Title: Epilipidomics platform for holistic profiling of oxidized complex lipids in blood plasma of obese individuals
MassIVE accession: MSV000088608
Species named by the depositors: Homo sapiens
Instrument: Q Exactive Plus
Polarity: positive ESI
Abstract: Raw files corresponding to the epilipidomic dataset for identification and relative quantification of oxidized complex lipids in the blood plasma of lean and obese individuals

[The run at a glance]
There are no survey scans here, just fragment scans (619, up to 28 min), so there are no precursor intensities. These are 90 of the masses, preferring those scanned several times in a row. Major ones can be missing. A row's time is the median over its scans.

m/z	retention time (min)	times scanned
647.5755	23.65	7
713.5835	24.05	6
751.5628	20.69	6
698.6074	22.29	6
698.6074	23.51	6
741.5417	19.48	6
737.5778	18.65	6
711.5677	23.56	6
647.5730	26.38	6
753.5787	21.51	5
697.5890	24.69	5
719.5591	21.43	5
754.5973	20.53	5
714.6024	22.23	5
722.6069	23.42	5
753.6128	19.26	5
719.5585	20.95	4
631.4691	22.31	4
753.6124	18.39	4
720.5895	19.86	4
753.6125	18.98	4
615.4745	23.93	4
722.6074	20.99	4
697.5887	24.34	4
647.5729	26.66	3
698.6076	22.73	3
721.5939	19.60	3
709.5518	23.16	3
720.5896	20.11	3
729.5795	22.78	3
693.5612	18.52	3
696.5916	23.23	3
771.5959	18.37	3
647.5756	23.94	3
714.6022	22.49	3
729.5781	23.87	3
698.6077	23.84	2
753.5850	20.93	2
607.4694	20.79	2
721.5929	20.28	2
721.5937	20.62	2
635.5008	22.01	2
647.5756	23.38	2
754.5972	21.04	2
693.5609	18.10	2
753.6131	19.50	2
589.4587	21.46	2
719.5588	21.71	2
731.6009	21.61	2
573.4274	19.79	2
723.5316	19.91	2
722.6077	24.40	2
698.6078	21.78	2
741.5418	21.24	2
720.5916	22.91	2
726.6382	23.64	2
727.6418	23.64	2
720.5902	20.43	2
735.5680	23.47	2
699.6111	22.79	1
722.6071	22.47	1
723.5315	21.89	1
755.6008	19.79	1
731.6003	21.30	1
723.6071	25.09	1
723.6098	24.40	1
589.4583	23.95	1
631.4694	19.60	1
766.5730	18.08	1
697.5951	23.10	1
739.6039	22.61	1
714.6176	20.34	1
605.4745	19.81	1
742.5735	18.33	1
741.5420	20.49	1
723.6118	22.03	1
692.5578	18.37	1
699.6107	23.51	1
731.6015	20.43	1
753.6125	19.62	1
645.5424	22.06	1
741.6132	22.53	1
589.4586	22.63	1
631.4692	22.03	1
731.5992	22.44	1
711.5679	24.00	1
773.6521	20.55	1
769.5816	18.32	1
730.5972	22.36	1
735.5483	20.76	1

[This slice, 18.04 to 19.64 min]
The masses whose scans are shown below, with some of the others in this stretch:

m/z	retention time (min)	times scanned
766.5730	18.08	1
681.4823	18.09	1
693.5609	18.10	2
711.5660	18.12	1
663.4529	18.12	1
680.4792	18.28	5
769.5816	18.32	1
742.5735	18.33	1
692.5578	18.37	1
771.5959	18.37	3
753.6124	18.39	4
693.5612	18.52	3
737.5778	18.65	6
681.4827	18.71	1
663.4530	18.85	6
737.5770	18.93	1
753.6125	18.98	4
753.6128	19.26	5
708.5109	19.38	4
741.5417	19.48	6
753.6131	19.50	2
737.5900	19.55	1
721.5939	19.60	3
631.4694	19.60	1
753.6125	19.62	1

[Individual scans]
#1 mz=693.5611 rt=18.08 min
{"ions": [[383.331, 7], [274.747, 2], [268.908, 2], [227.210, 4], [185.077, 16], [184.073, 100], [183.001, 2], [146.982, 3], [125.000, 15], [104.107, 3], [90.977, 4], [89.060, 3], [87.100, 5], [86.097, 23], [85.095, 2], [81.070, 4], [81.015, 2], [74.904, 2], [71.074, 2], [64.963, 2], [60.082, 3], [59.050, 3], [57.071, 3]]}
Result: Likely the lipid PC O-30:0 (C38H78NO7P, [M+H]+). What was isolated is the M+1 isotope of that ion.

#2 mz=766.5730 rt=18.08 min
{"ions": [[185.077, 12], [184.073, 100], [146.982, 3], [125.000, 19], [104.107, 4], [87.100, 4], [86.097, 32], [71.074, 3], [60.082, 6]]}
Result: The ion is C44H81NO7P+.
Fragment ions:
- 60.082 C3H10N+
- 86.097 C5H12N+
- 125.000 C2H6O4P+
- 184.073 C5H15NO4P+

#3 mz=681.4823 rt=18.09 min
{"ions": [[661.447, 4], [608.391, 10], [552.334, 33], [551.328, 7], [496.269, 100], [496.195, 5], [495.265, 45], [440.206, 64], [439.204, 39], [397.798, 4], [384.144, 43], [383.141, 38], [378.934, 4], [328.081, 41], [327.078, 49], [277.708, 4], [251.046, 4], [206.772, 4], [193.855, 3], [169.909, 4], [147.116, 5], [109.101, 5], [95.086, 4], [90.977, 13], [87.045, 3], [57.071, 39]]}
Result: Ion formula probably C42H67NO4P+. What was isolated is the M+1 isotope of that ion.

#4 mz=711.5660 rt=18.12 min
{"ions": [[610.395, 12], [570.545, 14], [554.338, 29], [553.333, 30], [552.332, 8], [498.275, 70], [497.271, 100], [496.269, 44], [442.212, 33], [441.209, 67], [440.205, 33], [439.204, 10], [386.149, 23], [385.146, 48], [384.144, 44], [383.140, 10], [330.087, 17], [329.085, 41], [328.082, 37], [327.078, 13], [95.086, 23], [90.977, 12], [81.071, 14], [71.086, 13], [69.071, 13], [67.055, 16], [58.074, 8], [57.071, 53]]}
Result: Small ions: 95.086 C7H11+, 81.071 C6H9+, 71.086 C5H11+.

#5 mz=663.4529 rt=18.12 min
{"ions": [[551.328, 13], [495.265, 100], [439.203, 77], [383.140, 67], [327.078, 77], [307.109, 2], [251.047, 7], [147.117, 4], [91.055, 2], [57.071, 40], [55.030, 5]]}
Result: Ion formula probably C42H64O4P+. This ion alone may not settle the call.

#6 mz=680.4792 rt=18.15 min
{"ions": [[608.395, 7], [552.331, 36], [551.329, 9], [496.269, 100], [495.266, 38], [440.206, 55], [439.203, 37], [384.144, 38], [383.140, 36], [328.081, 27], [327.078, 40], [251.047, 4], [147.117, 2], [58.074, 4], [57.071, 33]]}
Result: Ion formula probably C42H67NO4P+.

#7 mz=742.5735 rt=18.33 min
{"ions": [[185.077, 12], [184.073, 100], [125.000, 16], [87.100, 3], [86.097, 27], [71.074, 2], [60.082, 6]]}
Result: ether phosphatidylcholine; PC O-34:3; C42H80NO7P; [M+H]+.
Fragment ions:
- 60.082 C3H10N+
- 86.097 C5H12N+
- 125.000 C2H6O4P+
- 184.073 C5H15NO4P+

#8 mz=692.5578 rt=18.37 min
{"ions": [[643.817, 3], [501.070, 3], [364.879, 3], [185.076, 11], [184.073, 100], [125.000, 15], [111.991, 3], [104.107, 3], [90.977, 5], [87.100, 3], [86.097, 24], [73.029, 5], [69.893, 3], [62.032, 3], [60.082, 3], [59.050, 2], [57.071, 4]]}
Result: Level 3: PC O-30:0 | C38H78NO7P | [M+H]+.
Fragment ions:
- 73.029 C3H5O2+
- 86.097 C5H12N+
- 125.000 C2H6O4P+
- 184.073 C5H15NO4P+

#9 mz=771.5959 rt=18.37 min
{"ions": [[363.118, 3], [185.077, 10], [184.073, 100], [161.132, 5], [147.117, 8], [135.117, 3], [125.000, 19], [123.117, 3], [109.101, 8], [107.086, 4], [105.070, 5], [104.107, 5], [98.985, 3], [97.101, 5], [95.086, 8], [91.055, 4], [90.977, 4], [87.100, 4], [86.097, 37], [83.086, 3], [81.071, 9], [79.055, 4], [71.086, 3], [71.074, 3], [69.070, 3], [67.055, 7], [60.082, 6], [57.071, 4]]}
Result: Small ions: 109.101 C8H13+, 97.101 C7H13+, 95.086 C7H11+, 86.097 C5H12N+, 81.071 C6H9+.

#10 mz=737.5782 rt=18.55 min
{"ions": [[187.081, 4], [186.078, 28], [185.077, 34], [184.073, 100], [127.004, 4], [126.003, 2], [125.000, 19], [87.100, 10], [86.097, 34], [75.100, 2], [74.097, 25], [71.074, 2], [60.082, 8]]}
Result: Small ions: 86.097 C5H12N+, 74.097 C4H12N+.

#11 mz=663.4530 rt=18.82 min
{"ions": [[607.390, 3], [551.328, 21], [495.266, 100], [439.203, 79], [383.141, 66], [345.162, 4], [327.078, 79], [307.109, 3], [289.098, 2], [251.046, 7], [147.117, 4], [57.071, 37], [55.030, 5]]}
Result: The ion is C42H64O4P+.

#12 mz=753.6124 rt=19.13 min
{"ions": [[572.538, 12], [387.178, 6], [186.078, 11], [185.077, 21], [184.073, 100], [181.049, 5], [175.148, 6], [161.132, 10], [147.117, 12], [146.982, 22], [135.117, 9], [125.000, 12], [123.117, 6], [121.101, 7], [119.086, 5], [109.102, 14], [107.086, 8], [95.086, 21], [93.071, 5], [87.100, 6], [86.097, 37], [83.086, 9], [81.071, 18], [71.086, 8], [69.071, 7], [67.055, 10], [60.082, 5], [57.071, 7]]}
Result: Small ions: 119.086 C9H11+, 109.102 C8H13+, 107.086 C8H11+, 95.086 C7H11+, 93.071 C7H9+, 86.097 C5H12N+, 83.086 C6H11+, 81.071 C6H9+, 71.086 C5H11+.

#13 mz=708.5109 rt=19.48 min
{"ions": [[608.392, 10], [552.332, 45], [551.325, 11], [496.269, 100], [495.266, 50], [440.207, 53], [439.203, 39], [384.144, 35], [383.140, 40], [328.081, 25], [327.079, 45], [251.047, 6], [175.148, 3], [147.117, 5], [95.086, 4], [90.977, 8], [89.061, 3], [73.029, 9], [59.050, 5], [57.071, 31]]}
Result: Small ions: 73.029 C3H5O2+.

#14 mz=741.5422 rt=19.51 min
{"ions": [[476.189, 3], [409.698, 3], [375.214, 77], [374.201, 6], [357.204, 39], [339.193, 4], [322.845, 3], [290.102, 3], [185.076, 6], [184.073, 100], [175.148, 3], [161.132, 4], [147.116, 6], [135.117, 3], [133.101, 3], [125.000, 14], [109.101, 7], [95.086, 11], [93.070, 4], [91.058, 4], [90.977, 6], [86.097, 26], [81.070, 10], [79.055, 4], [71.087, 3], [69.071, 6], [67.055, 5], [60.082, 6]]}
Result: Small ions: 109.101 C8H13+, 95.086 C7H11+, 86.097 C5H12N+, 81.070 C6H9+.

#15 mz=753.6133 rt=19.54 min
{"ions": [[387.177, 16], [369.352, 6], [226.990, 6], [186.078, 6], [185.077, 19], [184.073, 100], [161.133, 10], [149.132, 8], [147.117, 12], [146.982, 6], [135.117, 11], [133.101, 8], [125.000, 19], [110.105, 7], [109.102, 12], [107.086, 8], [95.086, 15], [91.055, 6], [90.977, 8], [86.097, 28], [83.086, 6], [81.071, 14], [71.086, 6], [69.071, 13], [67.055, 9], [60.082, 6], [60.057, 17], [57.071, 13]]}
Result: Small ions: 109.102 C8H13+, 107.086 C8H11+, 95.086 C7H11+, 91.055 C7H7+, 86.097 C5H12N+, 83.086 C6H11+, 81.071 C6H9+, 71.086 C5H11+.

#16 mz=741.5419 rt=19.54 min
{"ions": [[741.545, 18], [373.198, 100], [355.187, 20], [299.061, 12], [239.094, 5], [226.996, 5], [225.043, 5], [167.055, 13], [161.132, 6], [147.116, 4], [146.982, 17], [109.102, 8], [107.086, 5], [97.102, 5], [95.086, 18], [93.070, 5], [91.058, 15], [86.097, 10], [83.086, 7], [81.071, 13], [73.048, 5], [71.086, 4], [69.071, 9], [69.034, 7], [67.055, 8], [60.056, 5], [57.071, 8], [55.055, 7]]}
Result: Small ions: 109.102 C8H13+, 107.086 C8H11+, 95.086 C7H11+, 93.070 C7H9+, 86.097 C5H12N+, 83.086 C6H11+, 81.071 C6H9+, 67.055 C5H7+.

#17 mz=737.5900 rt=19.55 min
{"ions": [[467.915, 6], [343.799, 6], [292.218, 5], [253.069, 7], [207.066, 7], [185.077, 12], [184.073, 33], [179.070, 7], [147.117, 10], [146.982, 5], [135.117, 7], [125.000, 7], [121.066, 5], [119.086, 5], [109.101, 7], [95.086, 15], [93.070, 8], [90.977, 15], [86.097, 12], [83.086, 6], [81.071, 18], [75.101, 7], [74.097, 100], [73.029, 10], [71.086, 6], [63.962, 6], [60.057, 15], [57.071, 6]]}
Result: Small ions: 121.066 C8H9O+, 119.086 C9H11+, 109.101 C8H13+, 95.086 C7H11+, 93.070 C7H9+, 86.097 C5H12N+, 83.086 C6H11+, 81.071 C6H9+, 74.097 C4H12N+.

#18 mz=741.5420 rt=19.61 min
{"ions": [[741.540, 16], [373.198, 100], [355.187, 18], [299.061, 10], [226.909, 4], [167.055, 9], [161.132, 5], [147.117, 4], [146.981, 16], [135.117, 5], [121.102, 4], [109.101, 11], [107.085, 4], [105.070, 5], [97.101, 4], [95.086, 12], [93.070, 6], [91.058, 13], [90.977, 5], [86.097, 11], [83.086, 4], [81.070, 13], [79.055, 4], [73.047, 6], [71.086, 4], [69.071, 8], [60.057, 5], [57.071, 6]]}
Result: Small ions: 109.101 C8H13+, 95.086 C7H11+, 93.070 C7H9+, 86.097 C5H12N+, 81.070 C6H9+, 69.071 C5H9+. Tentative formulas, best first: C44H73N2O7+, score 0.10.

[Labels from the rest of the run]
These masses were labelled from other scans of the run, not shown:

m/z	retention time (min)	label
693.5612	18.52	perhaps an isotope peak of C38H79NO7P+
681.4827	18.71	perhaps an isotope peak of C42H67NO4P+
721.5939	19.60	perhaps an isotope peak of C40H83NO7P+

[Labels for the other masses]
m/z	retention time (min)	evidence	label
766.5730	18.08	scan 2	C44H81NO7P+
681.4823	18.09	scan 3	perhaps an isotope peak of C42H67NO4P+
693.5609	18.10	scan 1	perhaps an isotope peak of C38H79NO7P+
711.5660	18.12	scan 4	unknown
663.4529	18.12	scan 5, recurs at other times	tentatively C42H64O4P+ (perhaps background, or a peak's tail)
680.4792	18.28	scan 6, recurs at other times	tentatively C42H67NO4P+ (perhaps background, or a peak's tail)
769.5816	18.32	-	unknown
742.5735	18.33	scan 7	PC O-34:3, C42H80NO7P [M+H]+
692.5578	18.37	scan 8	PC O-30:0, C38H78NO7P [M+H]+
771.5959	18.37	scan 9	unknown
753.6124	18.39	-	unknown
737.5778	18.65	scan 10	unknown
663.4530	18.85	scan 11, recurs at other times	probably C42H64O4P+ (perhaps background, or a peak's tail)
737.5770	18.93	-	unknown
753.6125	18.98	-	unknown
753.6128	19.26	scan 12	unknown
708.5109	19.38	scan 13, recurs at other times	unknown (perhaps background, or a peak's tail)
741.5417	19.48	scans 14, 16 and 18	unknown
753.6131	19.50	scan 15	unknown
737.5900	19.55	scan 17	unknown
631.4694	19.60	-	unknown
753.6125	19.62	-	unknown